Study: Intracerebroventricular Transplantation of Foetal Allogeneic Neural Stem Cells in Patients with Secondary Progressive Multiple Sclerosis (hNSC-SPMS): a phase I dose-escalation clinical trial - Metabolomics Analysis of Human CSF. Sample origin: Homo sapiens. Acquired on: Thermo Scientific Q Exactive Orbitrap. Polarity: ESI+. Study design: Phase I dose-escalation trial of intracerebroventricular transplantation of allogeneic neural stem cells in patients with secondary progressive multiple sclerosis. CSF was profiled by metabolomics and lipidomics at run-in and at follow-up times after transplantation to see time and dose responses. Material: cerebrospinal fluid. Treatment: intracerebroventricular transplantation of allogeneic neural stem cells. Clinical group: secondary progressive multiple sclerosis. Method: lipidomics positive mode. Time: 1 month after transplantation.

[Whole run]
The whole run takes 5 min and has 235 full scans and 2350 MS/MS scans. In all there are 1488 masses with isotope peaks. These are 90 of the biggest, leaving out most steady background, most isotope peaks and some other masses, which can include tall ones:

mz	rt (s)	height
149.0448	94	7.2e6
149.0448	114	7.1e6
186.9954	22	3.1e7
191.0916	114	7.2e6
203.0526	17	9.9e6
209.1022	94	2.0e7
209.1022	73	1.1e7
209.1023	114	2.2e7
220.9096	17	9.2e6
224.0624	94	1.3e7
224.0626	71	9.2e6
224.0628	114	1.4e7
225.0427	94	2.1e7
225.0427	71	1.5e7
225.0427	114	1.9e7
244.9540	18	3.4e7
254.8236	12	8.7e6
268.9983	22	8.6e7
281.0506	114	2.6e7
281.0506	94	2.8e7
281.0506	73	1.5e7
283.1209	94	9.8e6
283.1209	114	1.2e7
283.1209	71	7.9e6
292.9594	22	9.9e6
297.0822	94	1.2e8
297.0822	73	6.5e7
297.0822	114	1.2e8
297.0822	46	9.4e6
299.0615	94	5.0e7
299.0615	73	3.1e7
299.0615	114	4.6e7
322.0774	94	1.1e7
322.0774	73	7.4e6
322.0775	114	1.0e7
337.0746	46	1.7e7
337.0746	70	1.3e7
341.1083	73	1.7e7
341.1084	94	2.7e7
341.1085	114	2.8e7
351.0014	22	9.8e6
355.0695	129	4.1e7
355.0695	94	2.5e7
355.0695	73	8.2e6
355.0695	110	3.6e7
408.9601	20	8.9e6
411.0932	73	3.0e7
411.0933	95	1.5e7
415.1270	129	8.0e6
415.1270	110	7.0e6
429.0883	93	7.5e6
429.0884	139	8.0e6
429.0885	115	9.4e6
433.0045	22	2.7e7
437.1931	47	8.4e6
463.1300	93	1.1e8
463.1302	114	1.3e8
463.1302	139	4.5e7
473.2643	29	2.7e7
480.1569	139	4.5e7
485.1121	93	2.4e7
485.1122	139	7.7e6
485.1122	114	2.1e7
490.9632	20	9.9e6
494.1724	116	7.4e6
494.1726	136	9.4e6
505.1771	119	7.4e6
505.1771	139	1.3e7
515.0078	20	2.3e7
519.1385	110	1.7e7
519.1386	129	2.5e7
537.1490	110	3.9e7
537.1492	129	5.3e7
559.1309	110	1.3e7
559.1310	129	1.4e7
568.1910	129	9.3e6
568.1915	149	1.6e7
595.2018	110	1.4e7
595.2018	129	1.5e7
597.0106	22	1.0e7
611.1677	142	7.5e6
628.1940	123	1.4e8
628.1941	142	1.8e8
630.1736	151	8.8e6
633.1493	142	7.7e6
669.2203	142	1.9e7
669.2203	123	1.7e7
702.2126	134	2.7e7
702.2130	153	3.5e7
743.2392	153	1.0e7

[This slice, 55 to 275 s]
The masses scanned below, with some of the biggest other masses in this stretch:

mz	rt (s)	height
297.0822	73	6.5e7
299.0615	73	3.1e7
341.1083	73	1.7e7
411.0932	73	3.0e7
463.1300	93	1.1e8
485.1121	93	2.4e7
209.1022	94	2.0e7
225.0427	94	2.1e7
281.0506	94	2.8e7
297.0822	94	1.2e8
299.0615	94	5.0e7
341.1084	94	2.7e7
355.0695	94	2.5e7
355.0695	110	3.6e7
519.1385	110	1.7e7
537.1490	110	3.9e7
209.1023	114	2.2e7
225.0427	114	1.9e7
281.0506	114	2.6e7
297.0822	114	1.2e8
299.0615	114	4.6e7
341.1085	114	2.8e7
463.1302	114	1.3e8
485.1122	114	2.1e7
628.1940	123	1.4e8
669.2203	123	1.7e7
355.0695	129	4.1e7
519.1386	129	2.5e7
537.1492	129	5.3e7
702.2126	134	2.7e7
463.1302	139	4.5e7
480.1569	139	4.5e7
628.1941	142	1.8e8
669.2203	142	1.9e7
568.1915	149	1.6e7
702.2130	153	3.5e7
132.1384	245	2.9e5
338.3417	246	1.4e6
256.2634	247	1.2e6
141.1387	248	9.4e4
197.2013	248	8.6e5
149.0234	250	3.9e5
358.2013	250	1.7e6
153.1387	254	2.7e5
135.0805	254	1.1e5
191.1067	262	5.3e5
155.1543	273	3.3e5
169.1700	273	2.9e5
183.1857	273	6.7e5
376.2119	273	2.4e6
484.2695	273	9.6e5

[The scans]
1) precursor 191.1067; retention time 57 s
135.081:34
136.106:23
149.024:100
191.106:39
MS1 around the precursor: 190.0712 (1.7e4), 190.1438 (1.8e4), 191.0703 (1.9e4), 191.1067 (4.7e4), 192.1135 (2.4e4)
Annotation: Best ion formula, uncertain: C12H15O2+. Some main peaks are unassigned, so the spectrum may be mixed. The spectrum may be mixed.

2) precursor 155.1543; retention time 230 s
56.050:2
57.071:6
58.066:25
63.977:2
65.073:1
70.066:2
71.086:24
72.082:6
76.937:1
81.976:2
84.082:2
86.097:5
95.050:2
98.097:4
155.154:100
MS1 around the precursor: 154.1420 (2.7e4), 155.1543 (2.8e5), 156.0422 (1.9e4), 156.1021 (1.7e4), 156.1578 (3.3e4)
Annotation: Ion C9H19N2+, likely [M+H]+ of C9H18N2; structure open. Estimated probability 0.73.
Fragment ions:
- m/z 56.050 C3H6N+
- m/z 57.071 C4H9+
- m/z 58.066 C3H8N+
- m/z 70.066 C4H8N+
- m/z 71.086 C5H11+
- m/z 72.082 C4H10N+
- m/z 84.082 C5H10N+
- m/z 86.097 C5H12N+
- m/z 98.097 C6H12N+
- m/z 155.154 C9H19N2+ precursor

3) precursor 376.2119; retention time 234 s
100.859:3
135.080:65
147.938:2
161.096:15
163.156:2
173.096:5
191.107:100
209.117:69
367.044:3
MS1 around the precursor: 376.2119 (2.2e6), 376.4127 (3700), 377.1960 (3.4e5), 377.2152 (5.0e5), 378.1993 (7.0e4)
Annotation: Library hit: Bisphenol A (2,3-dihydroxypropyl) glycidyl ether; C21H26O5; [M+NH4]+; CC(C)(c1ccc(OCC(O)CO)cc1)c1ccc(OCC2CO2)cc1.
Fragment ions:
- m/z 135.080 C9H11O+
- m/z 161.096 C11H13O+
- m/z 173.096 C12H13O+
- m/z 191.107 C12H15O2+ (piece *C(C)(C)c1ccc(OCC2CO2)cc1)
- m/z 209.117 C12H17O3+ (piece *C(C)(C)c1ccc(OCC(O)CO)cc1)

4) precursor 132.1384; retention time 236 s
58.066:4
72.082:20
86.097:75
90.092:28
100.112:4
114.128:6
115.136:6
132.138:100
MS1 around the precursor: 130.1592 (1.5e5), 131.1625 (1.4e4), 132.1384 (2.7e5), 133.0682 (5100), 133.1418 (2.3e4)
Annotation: Composition C7H18NO+; not identified further. Estimated probability 1.00. Likely class: Organonitrogen compounds.
Fragment ions:
- m/z 58.066 C3H8N+
- m/z 72.082 C4H10N+
- m/z 86.097 C5H12N+
- m/z 90.092 C4H12NO+
- m/z 100.112 C6H14N+
- m/z 114.128 C7H16N+
- m/z 132.138 C7H18NO+ precursor

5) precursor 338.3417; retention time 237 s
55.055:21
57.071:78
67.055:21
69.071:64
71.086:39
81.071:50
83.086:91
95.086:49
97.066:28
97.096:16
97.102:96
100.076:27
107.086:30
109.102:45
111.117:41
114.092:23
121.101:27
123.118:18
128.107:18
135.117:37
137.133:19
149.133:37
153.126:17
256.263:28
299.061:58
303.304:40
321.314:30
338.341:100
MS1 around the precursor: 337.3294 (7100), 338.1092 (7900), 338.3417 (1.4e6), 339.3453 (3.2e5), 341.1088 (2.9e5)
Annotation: Level 3: C22H43NO | [M+H]+ | FA 22:1 amide or isomer.
Fragment ions:
- m/z 55.055 C4H7+
- m/z 57.071 C4H9+
- m/z 67.055 C5H7+
- m/z 69.071 C5H9+
- m/z 71.086 C5H11+
- m/z 81.071 C6H9+
- m/z 83.086 C6H11+
- m/z 95.086 C7H11+
- m/z 97.066 C6H9O+
- m/z 97.102 C7H13+
- m/z 100.076 C5H10NO+
- m/z 107.086 C8H11+
- m/z 109.102 C8H13+
- m/z 111.117 C8H15+
- m/z 114.092 C6H12NO+
- m/z 121.101 C9H13+
- m/z 123.118 C9H15+
- m/z 128.107 C7H14NO+
- m/z 135.117 C10H15+
- m/z 137.133 C10H17+
- m/z 149.133 C11H17+
- m/z 338.341 C22H44NO+ precursor

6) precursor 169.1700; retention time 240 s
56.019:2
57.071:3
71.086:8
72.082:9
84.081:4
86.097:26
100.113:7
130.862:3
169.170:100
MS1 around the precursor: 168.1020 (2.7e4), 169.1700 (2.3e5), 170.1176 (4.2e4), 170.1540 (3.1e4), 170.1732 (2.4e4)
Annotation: Composition C10H21N2+; not identified further. Estimated probability 0.99.
Fragment ions:
- m/z 57.071 C4H9+
- m/z 71.086 C5H11+
- m/z 72.082 C4H10N+
- m/z 84.081 C5H10N+
- m/z 86.097 C5H12N+
- m/z 100.113 C6H14N+
- m/z 169.170 C10H21N2+ precursor

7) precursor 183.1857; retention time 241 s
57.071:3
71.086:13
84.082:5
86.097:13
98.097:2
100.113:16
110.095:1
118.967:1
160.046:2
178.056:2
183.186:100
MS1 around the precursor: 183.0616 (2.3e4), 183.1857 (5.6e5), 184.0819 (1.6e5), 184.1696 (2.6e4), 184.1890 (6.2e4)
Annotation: Composition C11H23N2+; not identified further. Estimated probability 0.99.
Fragment ions:
- m/z 57.071 C4H9+
- m/z 71.086 C5H11+
- m/z 84.082 C5H10N+
- m/z 86.097 C5H12N+
- m/z 98.097 C6H12N+
- m/z 100.113 C6H14N+
- m/z 183.186 C11H23N2+ precursor

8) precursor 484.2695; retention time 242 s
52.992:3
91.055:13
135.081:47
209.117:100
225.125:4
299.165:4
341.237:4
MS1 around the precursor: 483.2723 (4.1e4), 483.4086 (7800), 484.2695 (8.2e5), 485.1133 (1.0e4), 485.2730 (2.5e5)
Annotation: Ion C28H38NO6+, likely [M+NH4]+ of C28H34O6; structure open. Estimated probability 0.99. Likely class: Benzene and substituted derivatives.
Ranked candidates for C28H34O6 [M+NH4]+:
- CC(C)(c1ccc(OCC(O)CO)cc1)c1ccc(OCC(O)COCc2ccccc2)cc1 (in silico) 0.22
- other 0.78
Fragment ions:
- m/z 91.055 C7H7+
- m/z 135.081 C9H11O+
- m/z 209.117 C12H17O3+
- m/z 299.165 C19H23O3+

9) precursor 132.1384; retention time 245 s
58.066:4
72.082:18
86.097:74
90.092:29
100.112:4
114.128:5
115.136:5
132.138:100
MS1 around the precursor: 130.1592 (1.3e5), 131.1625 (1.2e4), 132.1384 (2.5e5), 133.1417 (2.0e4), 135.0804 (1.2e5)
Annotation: Composition C7H18NO+; not identified further. Estimated probability 1.00. Likely class: Organonitrogen compounds.
Fragment ions:
- m/z 58.066 C3H8N+
- m/z 72.082 C4H10N+
- m/z 86.097 C5H12N+
- m/z 90.092 C4H12NO+
- m/z 100.112 C6H14N+
- m/z 114.128 C7H16N+
- m/z 132.138 C7H18NO+ precursor

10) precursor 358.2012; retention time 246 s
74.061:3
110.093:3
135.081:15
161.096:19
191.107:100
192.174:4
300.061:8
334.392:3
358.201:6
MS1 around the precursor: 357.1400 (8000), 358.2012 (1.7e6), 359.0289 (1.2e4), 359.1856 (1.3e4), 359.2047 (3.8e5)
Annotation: Composition C21H28NO4+; not identified further. Estimated probability 1.00. Likely class: Benzene and substituted derivatives.
Fragment ions:
- m/z 135.081 C9H11O+
- m/z 161.096 C11H13O+
- m/z 191.107 C12H15O2+
- m/z 358.201 C21H28NO4+ precursor

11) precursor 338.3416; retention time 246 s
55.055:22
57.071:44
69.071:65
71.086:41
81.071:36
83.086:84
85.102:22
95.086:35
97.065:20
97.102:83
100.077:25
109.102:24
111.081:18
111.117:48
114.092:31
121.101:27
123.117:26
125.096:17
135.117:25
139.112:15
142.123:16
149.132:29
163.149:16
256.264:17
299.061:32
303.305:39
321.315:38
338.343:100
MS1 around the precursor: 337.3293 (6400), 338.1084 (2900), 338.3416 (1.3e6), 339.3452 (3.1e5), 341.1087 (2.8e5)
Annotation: FA 22:1 amide, C22H43NO, [M+H]+ (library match).
Fragment ions:
- m/z 55.055 C4H7+
- m/z 57.071 C4H9+
- m/z 69.071 C5H9+
- m/z 71.086 C5H11+
- m/z 81.071 C6H9+
- m/z 83.086 C6H11+
- m/z 85.102 C6H13+
- m/z 95.086 C7H11+
- m/z 97.065 C6H9O+
- m/z 97.102 C7H13+
- m/z 100.077 C5H10NO+
- m/z 109.102 C8H13+
- m/z 111.081 C7H11O+
- m/z 111.117 C8H15+
- m/z 114.092 C6H12NO+
- m/z 121.101 C9H13+
- m/z 123.117 C9H15+
- m/z 125.096 C8H13O+
- m/z 135.117 C10H15+
- m/z 139.112 C9H15O+
- m/z 142.123 C8H16NO+
- m/z 149.132 C11H17+
- m/z 163.149 C12H19+
- m/z 303.305 C22H39+
- m/z 321.315 C22H41O+
- m/z 338.343 C22H44NO+ precursor

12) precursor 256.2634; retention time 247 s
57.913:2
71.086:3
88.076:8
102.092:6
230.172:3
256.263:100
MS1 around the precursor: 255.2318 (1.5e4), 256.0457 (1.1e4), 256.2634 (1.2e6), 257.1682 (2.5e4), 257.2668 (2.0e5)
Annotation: Composition C16H34NO+; not identified further. Estimated probability 1.00.
Ranked candidates for C16H33NO [M+H]+:
- 4-Dodecylmorpholine, CCCCCCCCCCCCN1CCOCC1 0.42
- Palmitamide, CCCCCCCCCCCCCCCC(N)=O 0.11
- other 0.47
Fragment ions:
- m/z 71.086 C5H11+
- m/z 88.076 C4H10NO+
- m/z 102.092 C5H12NO+
- m/z 256.263 C16H34NO+ precursor

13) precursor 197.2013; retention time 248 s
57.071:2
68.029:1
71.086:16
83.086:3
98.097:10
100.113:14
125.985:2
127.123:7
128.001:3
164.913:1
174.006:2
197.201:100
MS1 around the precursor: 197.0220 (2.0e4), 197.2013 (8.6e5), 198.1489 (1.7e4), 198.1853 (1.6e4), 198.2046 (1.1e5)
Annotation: Composition C12H25N2+; not identified further. Estimated probability 0.99.
Fragment ions:
- m/z 57.071 C4H9+
- m/z 71.086 C5H11+
- m/z 83.086 C6H11+
- m/z 98.097 C6H12N+
- m/z 100.113 C6H14N+
- m/z 127.123 C7H15N2+
- m/z 197.201 C12H25N2+ precursor

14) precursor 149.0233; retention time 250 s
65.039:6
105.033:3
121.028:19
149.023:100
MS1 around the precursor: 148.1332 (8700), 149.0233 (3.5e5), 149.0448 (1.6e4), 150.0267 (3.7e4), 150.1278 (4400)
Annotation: Composition C8H5O3+; not identified further. May be an in-source fragment. Estimated probability 1.00.
Fragment ions:
- m/z 65.039 C5H5+
- m/z 105.033 C7H5O+
- m/z 121.028 C7H5O2+
- m/z 149.023 C8H5O3+ precursor

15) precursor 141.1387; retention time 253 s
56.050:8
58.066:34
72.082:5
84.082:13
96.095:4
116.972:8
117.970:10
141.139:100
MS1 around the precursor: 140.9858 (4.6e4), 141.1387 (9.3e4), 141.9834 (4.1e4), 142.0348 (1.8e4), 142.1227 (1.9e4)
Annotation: Composition C8H17N2+; not identified further. Estimated probability 1.00.
Fragment ions:
- m/z 56.050 C3H6N+
- m/z 58.066 C3H8N+
- m/z 72.082 C4H10N+
- m/z 84.082 C5H10N+
- m/z 141.139 C8H17N2+ precursor

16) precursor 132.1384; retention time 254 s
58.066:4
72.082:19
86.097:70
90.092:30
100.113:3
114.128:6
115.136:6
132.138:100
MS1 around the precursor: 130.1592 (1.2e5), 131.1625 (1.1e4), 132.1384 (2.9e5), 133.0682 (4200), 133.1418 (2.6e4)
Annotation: Composition C7H18NO+; not identified further. Estimated probability 1.00. Likely class: Organonitrogen compounds.
Fragment ions:
- m/z 58.066 C3H8N+
- m/z 72.082 C4H10N+
- m/z 86.097 C5H12N+
- m/z 90.092 C4H12NO+
- m/z 100.113 C6H14N+
- m/z 114.128 C7H16N+
- m/z 132.138 C7H18NO+ precursor

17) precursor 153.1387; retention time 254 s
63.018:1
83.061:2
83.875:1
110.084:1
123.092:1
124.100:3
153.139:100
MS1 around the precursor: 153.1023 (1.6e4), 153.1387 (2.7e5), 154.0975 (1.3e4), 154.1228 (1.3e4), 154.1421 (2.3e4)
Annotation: Composition C9H17N2+; not identified further. Estimated probability 1.00.
Fragment ions:
- m/z 83.061 C4H7N2+
- m/z 123.092 C7H11N2+
- m/z 153.139 C9H17N2+ precursor

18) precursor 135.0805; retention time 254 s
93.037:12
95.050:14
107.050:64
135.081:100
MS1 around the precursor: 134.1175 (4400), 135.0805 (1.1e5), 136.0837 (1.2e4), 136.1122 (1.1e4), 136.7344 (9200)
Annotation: Composition C9H11O+; not identified further. Estimated probability 1.00.
Ranked candidates:
- 1-phenoxypropan-2-ol, CC(O)COc1ccccc1 as [M+H-H2O]+ 0.15
- anol, CC=Cc1ccc(O)cc1 as [M+H]+ 0.05
- other 0.80
Fragment ions:
- m/z 95.050 C6H7O+
- m/z 107.050 C7H7O+
- m/z 135.081 C9H11O+ precursor

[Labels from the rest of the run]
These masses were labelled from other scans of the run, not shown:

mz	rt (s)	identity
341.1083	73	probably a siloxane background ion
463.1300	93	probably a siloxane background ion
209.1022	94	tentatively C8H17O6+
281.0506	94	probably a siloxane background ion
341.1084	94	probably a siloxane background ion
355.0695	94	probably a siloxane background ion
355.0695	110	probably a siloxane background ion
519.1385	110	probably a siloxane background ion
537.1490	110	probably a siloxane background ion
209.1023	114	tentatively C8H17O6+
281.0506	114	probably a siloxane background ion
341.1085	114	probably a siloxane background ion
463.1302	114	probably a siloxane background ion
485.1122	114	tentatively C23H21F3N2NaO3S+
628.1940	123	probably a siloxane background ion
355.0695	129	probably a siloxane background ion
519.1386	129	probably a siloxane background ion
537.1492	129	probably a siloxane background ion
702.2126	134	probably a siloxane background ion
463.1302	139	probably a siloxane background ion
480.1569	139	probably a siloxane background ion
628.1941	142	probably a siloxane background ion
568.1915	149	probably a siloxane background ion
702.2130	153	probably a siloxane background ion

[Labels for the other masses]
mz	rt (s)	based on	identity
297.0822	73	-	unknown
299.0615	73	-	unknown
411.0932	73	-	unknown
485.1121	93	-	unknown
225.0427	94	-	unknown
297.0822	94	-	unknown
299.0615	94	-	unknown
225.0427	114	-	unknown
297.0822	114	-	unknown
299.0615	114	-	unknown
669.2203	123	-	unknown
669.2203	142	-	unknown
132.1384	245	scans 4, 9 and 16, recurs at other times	C7H18NO+ (perhaps background, or a peak's tail)
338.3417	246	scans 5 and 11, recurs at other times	putatively FA 22:1 amide, C22H43NO [M+H]+, usually a lab contaminant (perhaps background, or a peak's tail)
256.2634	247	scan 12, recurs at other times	C16H34NO+ (perhaps background, or a peak's tail)
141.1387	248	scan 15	C8H17N2+
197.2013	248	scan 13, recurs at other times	C12H25N2+ (perhaps background, or a peak's tail)
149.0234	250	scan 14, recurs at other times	C8H5O3+ (perhaps background, or a peak's tail)
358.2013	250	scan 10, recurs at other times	C21H28NO4+ (perhaps background, or a peak's tail)
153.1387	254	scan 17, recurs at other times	C9H17N2+ (perhaps background, or a peak's tail)
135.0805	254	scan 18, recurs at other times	C9H11O+ (perhaps background, or a peak's tail)
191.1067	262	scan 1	tentatively C12H15O2+ (the spectrum may be mixed)
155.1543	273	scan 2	probably C9H18N2 [M+H]+
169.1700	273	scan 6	C10H21N2+
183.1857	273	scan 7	C11H23N2+
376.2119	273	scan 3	putatively Bisphenol A (2,3-dihydroxypropyl) glycidyl ether, C21H26O5 [M+NH4]+, usually a lab contaminant
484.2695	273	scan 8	probably C28H34O6 [M+NH4]+